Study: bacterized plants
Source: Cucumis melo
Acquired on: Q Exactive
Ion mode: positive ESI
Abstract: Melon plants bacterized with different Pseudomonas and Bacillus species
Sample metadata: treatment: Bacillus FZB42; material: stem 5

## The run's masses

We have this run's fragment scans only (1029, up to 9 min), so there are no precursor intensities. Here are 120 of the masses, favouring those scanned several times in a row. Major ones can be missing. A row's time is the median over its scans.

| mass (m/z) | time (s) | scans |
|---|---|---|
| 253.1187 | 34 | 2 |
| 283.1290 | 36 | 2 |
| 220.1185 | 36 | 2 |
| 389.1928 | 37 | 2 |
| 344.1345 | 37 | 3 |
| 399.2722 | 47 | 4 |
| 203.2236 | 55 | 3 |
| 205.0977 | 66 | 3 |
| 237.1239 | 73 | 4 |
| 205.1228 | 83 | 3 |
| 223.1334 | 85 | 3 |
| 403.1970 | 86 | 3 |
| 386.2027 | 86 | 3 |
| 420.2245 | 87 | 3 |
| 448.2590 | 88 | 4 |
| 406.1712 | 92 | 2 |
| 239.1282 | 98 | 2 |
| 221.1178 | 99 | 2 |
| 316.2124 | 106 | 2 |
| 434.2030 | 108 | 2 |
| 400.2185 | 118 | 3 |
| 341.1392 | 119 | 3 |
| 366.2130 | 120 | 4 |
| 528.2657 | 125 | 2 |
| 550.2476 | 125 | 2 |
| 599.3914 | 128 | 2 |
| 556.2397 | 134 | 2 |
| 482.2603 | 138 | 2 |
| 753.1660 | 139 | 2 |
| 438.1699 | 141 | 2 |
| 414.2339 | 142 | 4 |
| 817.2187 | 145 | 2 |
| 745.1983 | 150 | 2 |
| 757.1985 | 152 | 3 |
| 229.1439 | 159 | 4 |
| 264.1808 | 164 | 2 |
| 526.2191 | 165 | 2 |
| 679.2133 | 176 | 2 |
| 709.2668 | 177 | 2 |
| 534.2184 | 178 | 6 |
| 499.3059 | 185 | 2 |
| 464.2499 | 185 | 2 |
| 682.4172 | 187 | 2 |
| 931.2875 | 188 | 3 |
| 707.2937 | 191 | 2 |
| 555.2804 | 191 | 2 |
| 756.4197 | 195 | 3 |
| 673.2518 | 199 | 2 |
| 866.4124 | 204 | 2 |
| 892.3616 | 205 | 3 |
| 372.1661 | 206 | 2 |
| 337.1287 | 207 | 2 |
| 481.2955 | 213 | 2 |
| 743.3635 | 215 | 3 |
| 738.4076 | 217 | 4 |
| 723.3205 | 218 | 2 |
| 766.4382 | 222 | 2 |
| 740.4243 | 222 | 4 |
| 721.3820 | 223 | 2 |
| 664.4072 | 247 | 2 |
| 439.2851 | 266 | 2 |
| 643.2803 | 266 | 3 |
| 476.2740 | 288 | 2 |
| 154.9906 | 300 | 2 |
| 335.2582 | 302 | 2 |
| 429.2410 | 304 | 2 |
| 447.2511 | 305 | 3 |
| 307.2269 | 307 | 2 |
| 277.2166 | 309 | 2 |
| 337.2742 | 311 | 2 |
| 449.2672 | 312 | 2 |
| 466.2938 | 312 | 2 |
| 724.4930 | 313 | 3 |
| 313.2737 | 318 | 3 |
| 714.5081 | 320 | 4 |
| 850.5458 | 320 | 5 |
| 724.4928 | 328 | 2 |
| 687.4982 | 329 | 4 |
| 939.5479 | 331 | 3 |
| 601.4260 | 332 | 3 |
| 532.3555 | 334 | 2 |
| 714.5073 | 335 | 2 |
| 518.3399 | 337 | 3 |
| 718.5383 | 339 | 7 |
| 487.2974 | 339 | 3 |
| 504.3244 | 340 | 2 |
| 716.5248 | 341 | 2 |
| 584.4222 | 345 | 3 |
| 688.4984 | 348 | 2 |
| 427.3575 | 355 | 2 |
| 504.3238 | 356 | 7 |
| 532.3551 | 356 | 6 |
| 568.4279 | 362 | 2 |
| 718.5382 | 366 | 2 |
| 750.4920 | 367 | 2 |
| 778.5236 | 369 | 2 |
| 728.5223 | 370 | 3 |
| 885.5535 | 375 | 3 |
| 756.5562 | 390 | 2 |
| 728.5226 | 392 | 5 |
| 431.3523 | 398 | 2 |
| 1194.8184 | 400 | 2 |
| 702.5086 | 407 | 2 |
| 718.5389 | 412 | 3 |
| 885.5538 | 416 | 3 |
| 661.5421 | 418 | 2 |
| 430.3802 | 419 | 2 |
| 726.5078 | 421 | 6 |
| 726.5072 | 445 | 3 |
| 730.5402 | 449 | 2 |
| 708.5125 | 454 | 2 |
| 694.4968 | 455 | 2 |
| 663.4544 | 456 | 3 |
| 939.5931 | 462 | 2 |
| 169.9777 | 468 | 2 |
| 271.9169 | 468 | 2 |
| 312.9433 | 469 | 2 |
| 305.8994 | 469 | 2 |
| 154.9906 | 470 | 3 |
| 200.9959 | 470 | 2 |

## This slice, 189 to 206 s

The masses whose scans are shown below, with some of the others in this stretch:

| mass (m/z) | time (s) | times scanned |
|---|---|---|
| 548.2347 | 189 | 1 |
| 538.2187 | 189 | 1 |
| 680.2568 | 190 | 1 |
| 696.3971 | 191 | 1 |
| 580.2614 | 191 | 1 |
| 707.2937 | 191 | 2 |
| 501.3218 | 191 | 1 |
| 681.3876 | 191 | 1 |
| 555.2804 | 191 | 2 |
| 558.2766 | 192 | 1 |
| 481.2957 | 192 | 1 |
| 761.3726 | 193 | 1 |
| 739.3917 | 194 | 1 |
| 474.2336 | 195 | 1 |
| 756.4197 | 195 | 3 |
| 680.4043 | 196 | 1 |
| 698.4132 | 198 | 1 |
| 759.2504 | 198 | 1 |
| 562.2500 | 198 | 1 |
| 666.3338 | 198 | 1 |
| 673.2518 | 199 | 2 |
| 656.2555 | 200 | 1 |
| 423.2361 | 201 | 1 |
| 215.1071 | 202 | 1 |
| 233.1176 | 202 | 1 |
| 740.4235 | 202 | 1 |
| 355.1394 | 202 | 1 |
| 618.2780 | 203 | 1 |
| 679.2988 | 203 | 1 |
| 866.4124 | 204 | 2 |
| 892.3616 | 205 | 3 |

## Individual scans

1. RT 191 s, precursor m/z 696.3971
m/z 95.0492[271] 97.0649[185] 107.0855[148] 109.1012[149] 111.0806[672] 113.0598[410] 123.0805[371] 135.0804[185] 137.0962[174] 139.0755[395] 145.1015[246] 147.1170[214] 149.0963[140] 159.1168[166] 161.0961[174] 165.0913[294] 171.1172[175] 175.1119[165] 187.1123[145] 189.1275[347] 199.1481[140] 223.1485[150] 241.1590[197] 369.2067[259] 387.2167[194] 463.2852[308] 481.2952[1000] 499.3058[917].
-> Tentative: arvenin III (C36H54O12, [M+NH4]+), CC(C)(O)C=CC(=O)C(C)(O)C1C(O)CC2(C)C3CC=C4C(CC(OC5OC(CO)C(O)C(O)C5O)C(=O)C4(C)C)C3(C)C(=O)CC12C, or a close isomer.
Annotated peaks:
95.0492 = C6H7O+
97.0649 = C6H9O+
107.0855 = C8H11+
109.1012 = C8H13+
111.0806 = C7H11O+
113.0598 = C6H9O2+
123.0805 = C8H11O+
135.0804 = C9H11O+
137.0962 = C9H13O+
139.0755 = C8H11O2+
145.1015 = C11H13+
147.1170 = C11H15+
149.0963 = C10H13O+
159.1168 = C12H15+
161.0961 = C11H13O+
171.1172 = C13H15+
175.1119 = C12H15O+
187.1123 = C13H15O+
189.1275 = C13H17O+
199.1481 = C15H19+
223.1485 = C17H19+
241.1590 = C17H21O+
369.2067 = C23H29O4+
387.2167 = C23H31O5+
499.3058 = C30H43O6+ (C6H15NO6 lost)

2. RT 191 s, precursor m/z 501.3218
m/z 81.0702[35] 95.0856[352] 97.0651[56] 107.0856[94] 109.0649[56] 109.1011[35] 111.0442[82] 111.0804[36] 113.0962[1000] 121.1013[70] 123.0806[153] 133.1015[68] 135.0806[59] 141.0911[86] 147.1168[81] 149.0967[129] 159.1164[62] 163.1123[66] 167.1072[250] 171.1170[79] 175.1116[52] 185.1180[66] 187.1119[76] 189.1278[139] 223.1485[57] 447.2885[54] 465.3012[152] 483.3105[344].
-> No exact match. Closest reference: Cucurbitacin IIb, CC(C)(O)CCC(=O)C(C)(O)C1C(O)CC2(C)C3CC=C4C(CC(O)C(O)C4(C)C)C3(C)C(=O)CC12C ([M+H-H2O]+ 503.3367), shifted by -2.0157 (-H2). That gives C30H45O6+. Treat the relationship as a lead only.
Annotated peaks:
95.0856 = C7H11+
97.0651 = C6H9O+
107.0856 = C8H11+
109.0649 = C7H9O+
109.1011 = C8H13+
111.0442 = C6H7O2+
111.0804 = C7H11O+
113.0962 = C7H13O+
121.1013 = C9H13+
123.0806 = C8H11O+
133.1015 = C10H13+
135.0806 = C9H11O+
141.0911 = C8H13O2+
149.0967 = C10H13O+
159.1164 = C12H15+
163.1123 = C11H15O+
167.1072 = C10H15O2+
171.1170 = C13H15+
175.1116 = C12H15O+
185.1180 = C10H17O3+
187.1119 = C13H15O+
189.1278 = C13H17O+
447.2885 = C30H39O3+ (3 H2O lost)
465.3012 = C30H41O4+ (2 H2O lost)
483.3105 = C30H43O5+ (H2O lost)

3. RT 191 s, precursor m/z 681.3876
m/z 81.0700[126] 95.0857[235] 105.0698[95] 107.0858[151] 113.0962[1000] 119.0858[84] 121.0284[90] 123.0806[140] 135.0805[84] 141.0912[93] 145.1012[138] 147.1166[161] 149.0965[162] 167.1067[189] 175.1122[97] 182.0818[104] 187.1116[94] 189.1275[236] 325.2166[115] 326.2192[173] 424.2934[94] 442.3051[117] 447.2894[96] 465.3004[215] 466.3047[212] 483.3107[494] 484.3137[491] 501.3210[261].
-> Tentatively CC(C)(O)CCC(=O)C(C)(O)C1C(O)CC2(C)C3CC=C4C(CC(OC5OC(CO)C(O)C(O)C5O)C(=O)C4(C)C)C3(C)C(=O)CC12C or a related isomer (C36H56O12, [M+H]+). Class: Steroids and steroid derivatives.
Annotated peaks:
81.0700 = C6H9+
95.0857 = C7H11+
105.0698 = C8H9+
107.0858 = C8H11+
113.0962 = C7H13O+
119.0858 = C9H11+
121.0284 = C7H5O2+
123.0806 = C8H11O+
135.0805 = C9H11O+
141.0912 = C8H13O2+
145.1012 = C11H13+
147.1166 = C11H15+
149.0965 = C10H13O+
167.1067 = C10H15O2+
175.1122 = C12H15O+
187.1116 = C13H15O+
189.1275 = C13H17O+
325.2166 = C22H29O2+
483.3107 = C30H43O5+ (C6H14O7 lost)
501.3210 = C30H45O6+ (C6H12O6 lost)

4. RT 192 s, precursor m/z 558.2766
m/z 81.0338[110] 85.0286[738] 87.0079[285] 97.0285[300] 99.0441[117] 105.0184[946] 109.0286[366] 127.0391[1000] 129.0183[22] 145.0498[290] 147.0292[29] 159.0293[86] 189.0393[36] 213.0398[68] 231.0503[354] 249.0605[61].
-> Likely formula C23H40O14 ([M+NH4]+, ion C23H44NO14+).
Annotated peaks:
81.0338 = C5H5O+
85.0286 = C4H5O2+
87.0079 = C3H3O3+
97.0285 = C5H5O2+
99.0441 = C5H7O2+
105.0184 = C3H5O4+
109.0286 = C6H5O2+
127.0391 = C6H7O3+
145.0498 = C6H9O4+
159.0293 = C6H7O5+
213.0398 = C9H9O6+
231.0503 = C9H11O7+
249.0605 = C9H13O8+

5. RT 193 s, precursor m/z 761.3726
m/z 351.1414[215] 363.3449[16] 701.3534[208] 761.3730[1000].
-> Tentative composition C38H58NaO14+.
Annotated peaks:
351.1414 = C16H24NaO7+
761.3730 = C38H58NaO14+ precursor

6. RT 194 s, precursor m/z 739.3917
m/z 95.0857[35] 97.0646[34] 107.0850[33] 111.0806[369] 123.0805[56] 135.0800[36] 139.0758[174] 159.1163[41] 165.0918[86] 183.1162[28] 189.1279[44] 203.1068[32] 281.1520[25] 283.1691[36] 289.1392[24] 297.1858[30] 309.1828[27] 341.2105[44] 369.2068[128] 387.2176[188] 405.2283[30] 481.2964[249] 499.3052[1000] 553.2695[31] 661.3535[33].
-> Likely formula C38H58O14 ([M+H]+, ion C38H59O14+).
Annotated peaks:
111.0806 = C7H11O+
123.0805 = C8H11O+
139.0758 = C8H11O2+
159.1163 = C12H15+
165.0918 = C10H13O2+
189.1279 = C13H17O+
341.2105 = C22H29O3+
369.2068 = C23H29O4+
387.2176 = C23H31O5+
481.2964 = C30H41O5+
499.3052 = C30H43O6+
Possible structures for C38H58O14 [M+H]+ (probability):
CC(=O)OC(C)(C)C=CC(=O)C(C)(O)C1C(O)CC2(C)C3C(O)C=C4C(CC(OC5OC(CO)C(O)C(O)C5O)C(O)C4(C)C)C3(C)C(=O)CC12C (in silico), p=0.15
not listed, p=0.85

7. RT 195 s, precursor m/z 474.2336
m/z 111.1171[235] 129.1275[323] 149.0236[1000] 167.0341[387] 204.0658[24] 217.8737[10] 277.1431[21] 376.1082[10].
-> Likely formula C22H32O10 ([M+NH4]+, ion C22H36NO10+).
Annotated peaks:
111.1171 = C8H15+
129.1275 = C8H17O+
149.0236 = C8H5O3+
167.0341 = C8H7O4+

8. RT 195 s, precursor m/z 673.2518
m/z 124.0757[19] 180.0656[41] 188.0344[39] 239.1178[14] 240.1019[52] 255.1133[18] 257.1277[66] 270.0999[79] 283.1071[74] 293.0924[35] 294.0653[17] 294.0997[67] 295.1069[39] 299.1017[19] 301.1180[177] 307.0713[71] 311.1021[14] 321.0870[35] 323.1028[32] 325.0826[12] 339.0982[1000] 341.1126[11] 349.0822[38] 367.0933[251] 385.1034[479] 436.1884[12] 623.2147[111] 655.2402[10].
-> Likely formula C35H36N4O10 ([M+H]+, ion C35H37N4O10+).
Annotated peaks:
180.0656 = C9H10NO3+
240.1019 = C15H14NO2+
283.1071 = C16H15N2O3+
301.1180 = C16H17N2O4+
307.0713 = C17H11N2O4+
339.0982 = C18H15N2O5+
367.0933 = C19H15N2O6+
385.1034 = C19H17N2O7+
623.2147 = C34H31N4O8+

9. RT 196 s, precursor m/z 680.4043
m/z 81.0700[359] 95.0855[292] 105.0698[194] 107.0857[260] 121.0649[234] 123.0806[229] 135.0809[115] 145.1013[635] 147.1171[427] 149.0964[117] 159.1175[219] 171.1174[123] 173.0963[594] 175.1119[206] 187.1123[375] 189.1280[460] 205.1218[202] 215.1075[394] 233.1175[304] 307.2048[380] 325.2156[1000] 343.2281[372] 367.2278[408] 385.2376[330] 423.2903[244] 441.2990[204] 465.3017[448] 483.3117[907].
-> Likely formula C36H54O11 ([M+NH4]+, ion C36H58NO11+).
Annotated peaks:
81.0700 = C6H9+
95.0855 = C7H11+
105.0698 = C8H9+
107.0857 = C8H11+
121.0649 = C8H9O+
123.0806 = C8H11O+
135.0809 = C9H11O+
145.1013 = C11H13+
147.1171 = C11H15+
149.0964 = C10H13O+
159.1175 = C12H15+
171.1174 = C13H15+
173.0963 = C12H13O+
175.1119 = C12H15O+
187.1123 = C13H15O+
189.1280 = C13H17O+
205.1218 = C13H17O2+
215.1075 = C14H15O2+
233.1175 = C14H17O3+
325.2156 = C22H29O2+
343.2281 = C22H31O3+
367.2278 = C24H31O3+
385.2376 = C24H33O4+
423.2903 = C28H39O3+
441.2990 = C28H41O4+
483.3117 = C30H43O5+ (C6H15NO6 lost)

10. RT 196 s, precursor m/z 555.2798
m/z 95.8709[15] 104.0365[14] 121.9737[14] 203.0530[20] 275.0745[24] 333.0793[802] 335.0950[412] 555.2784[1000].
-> Likely formula C26H44O11 ([M+Na]+, ion C26H44NaO11+).
Annotated peaks:
333.0793 = C11H18NaO10+
335.0950 = C11H20NaO10+
555.2784 = C26H44NaO11+ precursor

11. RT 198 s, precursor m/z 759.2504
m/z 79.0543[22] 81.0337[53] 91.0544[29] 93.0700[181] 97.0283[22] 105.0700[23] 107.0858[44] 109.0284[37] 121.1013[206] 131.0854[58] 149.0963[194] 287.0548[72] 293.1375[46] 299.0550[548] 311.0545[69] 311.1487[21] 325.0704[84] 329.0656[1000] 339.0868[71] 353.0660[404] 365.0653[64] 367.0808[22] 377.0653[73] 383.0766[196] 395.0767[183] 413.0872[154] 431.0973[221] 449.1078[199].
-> Likely formula C37H42O17 ([M+H]+, ion C37H43O17+).
Annotated peaks:
81.0337 = C5H5O+
93.0700 = C7H9+
107.0858 = C8H11+
121.1013 = C9H13+
131.0854 = C10H11+
149.0963 = C10H13O+
287.0548 = C15H11O6+
299.0550 = C16H11O6+
311.0545 = C17H11O6+
325.0704 = C18H13O6+
329.0656 = C17H13O7+
339.0868 = C19H15O6+
353.0660 = C19H13O7+
365.0653 = C20H13O7+
377.0653 = C21H13O7+
383.0766 = C20H15O8+
395.0767 = C21H15O8+
413.0872 = C21H17O9+
431.0973 = C21H19O10+
449.1078 = C21H21O11+

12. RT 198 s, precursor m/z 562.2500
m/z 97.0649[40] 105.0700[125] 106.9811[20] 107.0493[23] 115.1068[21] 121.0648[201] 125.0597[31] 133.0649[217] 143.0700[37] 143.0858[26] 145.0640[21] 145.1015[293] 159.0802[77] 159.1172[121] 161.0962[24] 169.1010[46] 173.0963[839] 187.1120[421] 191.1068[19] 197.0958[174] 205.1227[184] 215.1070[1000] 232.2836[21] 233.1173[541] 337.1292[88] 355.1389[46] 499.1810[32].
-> Likely formula C25H36O13 ([M+NH4]+, ion C25H40NO13+).
Annotated peaks:
97.0649 = C6H9O+
105.0700 = C8H9+
121.0648 = C8H9O+
133.0649 = C9H9O+
145.1015 = C11H13+
159.0802 = C11H11O+
159.1172 = C12H15+
169.1010 = C13H13+
173.0963 = C12H13O+
187.1120 = C13H15O+
197.0958 = C14H13O+
205.1227 = C13H17O2+
215.1070 = C14H15O2+
233.1173 = C14H17O3+
337.1292 = C17H21O7+
355.1389 = C17H23O8+

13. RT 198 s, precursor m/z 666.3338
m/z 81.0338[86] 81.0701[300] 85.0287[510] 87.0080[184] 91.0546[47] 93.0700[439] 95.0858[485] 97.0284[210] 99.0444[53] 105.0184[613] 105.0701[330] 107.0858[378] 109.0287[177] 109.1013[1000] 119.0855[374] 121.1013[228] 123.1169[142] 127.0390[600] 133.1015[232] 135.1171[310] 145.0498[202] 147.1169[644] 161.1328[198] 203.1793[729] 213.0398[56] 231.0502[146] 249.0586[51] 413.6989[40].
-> Likely formula C30H48O15 ([M+NH4]+, ion C30H52NO15+).
Annotated peaks:
81.0338 = C5H5O+
81.0701 = C6H9+
85.0287 = C4H5O2+
87.0080 = C3H3O3+
91.0546 = C7H7+
93.0700 = C7H9+
95.0858 = C7H11+
97.0284 = C5H5O2+
99.0444 = C5H7O2+
105.0184 = C3H5O4+
105.0701 = C8H9+
107.0858 = C8H11+
109.0287 = C6H5O2+
109.1013 = C8H13+
119.0855 = C9H11+
121.1013 = C9H13+
123.1169 = C9H15+
127.0390 = C6H7O3+
133.1015 = C10H13+
135.1171 = C10H15+
145.0498 = C6H9O4+
147.1169 = C11H15+
161.1328 = C12H17+
203.1793 = C15H23+
213.0398 = C9H9O6+
231.0502 = C9H11O7+

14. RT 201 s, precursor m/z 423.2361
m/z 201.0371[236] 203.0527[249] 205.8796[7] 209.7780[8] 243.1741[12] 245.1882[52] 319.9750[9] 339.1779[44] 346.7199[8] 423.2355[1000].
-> Likely formula C21H36O7 ([M+Na]+, ion C21H36NaO7+).
Annotated peaks:
201.0371 = C6H10NaO6+
203.0527 = C6H12NaO6+
245.1882 = C15H26NaO+ (C6H10O6 lost)
339.1779 = C16H28NaO6+ (C5H8O lost)
423.2355 = C21H36NaO7+ precursor

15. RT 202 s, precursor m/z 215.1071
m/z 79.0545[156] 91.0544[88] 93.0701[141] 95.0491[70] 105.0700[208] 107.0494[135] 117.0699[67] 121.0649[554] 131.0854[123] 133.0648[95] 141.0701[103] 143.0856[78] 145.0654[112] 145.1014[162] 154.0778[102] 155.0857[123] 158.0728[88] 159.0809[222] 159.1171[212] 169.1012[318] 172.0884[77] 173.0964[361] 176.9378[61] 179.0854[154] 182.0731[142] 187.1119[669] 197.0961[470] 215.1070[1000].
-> The ion is C14H15O2+.
Annotated peaks:
79.0545 = C6H7+ (C8H8O2 lost)
91.0544 = C7H7+ (C7H8O2 lost)
93.0701 = C7H9+ (C7H6O2 lost)
95.0491 = C6H7O+ (C8H8O lost)
105.0700 = C8H9+ (C6H6O2 lost)
107.0494 = C7H7O+ (C7H8O lost)
117.0699 = C9H9+ (C5H6O2 lost)
121.0649 = C8H9O+ (C6H6O lost)
131.0854 = C10H11+ (C4H4O2 lost)
133.0648 = C9H9O+ (C5H6O lost)
141.0701 = C11H9+ (C3H6O2 lost)
143.0856 = C11H11+ (C3H4O2 lost)
145.0654 = C10H9O+ (C4H6O lost)
145.1014 = C11H13+ (C3H2O2 lost)
154.0778 = C12H10+•
155.0857 = C12H11+ (C2H4O2 lost)
158.0728 = C11H10O+•
159.0809 = C11H11O+ (C3H4O lost)
159.1171 = C12H15+ (C2O2 lost)
169.1012 = C13H13+ (CH2O2 lost)
172.0884 = C12H12O+•
173.0964 = C12H13O+ (C2H2O lost)
179.0854 = C14H11+ (2 H2O lost)
182.0731 = C13H10O+•
187.1119 = C13H15O+ (CO lost)
197.0961 = C14H13O+ (H2O lost)
215.1070 = C14H15O2+ precursor

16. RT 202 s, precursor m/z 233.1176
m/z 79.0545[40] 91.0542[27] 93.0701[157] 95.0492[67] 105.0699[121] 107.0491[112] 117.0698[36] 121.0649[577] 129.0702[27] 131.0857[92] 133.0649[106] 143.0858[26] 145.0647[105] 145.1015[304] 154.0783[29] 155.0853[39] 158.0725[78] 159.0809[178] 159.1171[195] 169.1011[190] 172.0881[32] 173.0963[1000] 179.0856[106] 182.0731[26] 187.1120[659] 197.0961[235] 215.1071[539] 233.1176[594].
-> The ion is C14H17O3+.
Annotated peaks:
93.0701 = C7H9+ (C7H8O3 lost)
95.0492 = C6H7O+ (C8H10O2 lost)
105.0699 = C8H9+ (C6H8O3 lost)
107.0491 = C7H7O+ (C7H10O2 lost)
121.0649 = C8H9O+ (C6H8O2 lost)
131.0857 = C10H11+ (C4H6O3 lost)
133.0649 = C9H9O+ (C5H8O2 lost)
145.0647 = C10H9O+ (C4H8O2 lost)
145.1015 = C11H13+ (C3H4O3 lost)
159.0809 = C11H11O+ (C3H6O2 lost)
159.1171 = C12H15+ (C2H2O3 lost)
169.1011 = C13H13+ (CH2O2 + H2O lost)
173.0963 = C12H13O+ (C2H4O2 lost)
179.0856 = C14H11+ (3 H2O lost)
187.1120 = C13H15O+ (CH2O2 lost)
197.0961 = C14H13O+ (2 H2O lost)
215.1071 = C14H15O2+ (H2O lost)
233.1176 = C14H17O3+ precursor

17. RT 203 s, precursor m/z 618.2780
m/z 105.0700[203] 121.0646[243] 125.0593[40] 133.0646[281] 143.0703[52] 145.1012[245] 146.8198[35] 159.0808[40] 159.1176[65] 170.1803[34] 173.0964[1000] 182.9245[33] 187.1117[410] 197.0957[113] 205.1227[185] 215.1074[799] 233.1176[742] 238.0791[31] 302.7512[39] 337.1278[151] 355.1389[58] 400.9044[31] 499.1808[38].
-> Low-mass fragments fit 159.1176 C12H15+, 145.1012 C11H13+, 143.0703 C7H11O3+, 121.0646 C8H9O+, 105.0700 C8H9+. Candidate ion formulas, none certain: C28H44NO14+ 0.31.

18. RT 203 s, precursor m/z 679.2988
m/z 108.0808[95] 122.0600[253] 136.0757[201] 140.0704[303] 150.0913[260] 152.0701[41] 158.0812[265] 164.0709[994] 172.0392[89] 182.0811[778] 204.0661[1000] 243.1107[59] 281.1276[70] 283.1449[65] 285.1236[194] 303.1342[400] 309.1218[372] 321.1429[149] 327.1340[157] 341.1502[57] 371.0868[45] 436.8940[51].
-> Likely formula C35H42N4O10 ([M+H]+, ion C35H43N4O10+).
Annotated peaks:
108.0808 = C7H10N+
122.0600 = C7H8NO+
136.0757 = C8H10NO+
140.0704 = C7H10NO2+
150.0913 = C9H12NO+
152.0701 = C8H10NO2+
158.0812 = C7H12NO3+
164.0709 = C9H10NO2+
172.0392 = C10H6NO2+
182.0811 = C9H12NO3+
204.0661 = C11H10NO3+
283.1449 = C17H19N2O2+
285.1236 = C16H17N2O3+
303.1342 = C16H19N2O4+
309.1218 = C15H19NO6+•
327.1340 = C18H19N2O4+
341.1502 = C19H21N2O4+

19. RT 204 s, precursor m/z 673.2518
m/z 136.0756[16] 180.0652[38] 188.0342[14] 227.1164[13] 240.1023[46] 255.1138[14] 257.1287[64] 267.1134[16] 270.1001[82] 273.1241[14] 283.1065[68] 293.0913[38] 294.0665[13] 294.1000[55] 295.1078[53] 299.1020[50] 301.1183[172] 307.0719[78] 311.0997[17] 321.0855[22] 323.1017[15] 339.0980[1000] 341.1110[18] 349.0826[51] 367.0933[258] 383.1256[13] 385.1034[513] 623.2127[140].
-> Likely formula C35H36N4O10 ([M+H]+, ion C35H37N4O10+).
Annotated peaks:
240.1023 = C15H14NO2+
257.1287 = C15H17N2O2+
295.1078 = C17H15N2O3+
299.1020 = C16H15N2O4+
301.1183 = C16H17N2O4+
307.0719 = C17H11N2O4+
339.0980 = C18H15N2O5+
349.0826 = C19H13N2O5+
367.0933 = C19H15N2O6+
385.1034 = C19H17N2O7+
623.2127 = C34H31N4O8+

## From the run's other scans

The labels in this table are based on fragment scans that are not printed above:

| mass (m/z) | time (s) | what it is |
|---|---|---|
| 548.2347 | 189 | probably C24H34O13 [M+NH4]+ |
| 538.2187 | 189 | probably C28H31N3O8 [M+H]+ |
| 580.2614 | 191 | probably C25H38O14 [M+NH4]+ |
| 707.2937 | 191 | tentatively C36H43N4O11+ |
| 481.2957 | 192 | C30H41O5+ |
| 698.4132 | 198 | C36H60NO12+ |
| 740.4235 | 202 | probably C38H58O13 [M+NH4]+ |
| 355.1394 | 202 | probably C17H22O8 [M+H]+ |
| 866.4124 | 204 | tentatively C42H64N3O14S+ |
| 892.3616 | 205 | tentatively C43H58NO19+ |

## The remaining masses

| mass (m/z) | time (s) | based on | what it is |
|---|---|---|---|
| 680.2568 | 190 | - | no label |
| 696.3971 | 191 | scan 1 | tentatively arvenin III or an isomer, C36H54O12 [M+NH4]+ |
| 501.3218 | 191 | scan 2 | C30H45O6+ |
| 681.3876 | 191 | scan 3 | tentatively CC(C)(O)CCC(=O)C(C)(O)C1C(O)CC2(C)C3CC=C4C(CC(OC5OC(CO)C(O)C(O)C5O)C(=O)C4(C)C)C3(C)C(=O)CC12C or an isomer, C36H56O12 [M+H]+ |
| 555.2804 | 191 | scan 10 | probably C26H44O11 [M+Na]+ |
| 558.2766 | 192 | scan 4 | probably C23H40O14 [M+NH4]+ |
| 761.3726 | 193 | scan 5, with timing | probably [M+Na]+ of the molecule that gives 739.3917 (C38H58O14) |
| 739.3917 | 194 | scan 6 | probably C38H58O14 [M+H]+ |
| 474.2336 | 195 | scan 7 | probably C22H32O10 [M+NH4]+ |
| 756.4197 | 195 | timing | probably [M+NH4]+ of the molecule that gives 739.3917 (C38H58O14) |
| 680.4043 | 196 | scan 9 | probably C36H54O11 [M+NH4]+ |
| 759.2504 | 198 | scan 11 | probably C37H42O17 [M+H]+ |
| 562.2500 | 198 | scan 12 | probably C25H36O13 [M+NH4]+ |
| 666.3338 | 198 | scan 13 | probably C30H48O15 [M+NH4]+ |
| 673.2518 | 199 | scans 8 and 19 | probably C35H36N4O10 [M+H]+ |
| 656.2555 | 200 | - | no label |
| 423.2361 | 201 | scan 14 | probably C21H36O7 [M+Na]+ |
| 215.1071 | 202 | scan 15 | C14H15O2+ |
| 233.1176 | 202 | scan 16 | C14H17O3+ |
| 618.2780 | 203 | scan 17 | no label |
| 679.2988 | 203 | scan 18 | probably C35H42N4O10 [M+H]+ |

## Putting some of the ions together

- At 194 s, 3 masses probably come from one molecule, C38H58O14: 739.3917 [M+H]+, 761.3726 [M+Na]+ and 756.4197 [M+NH4]+.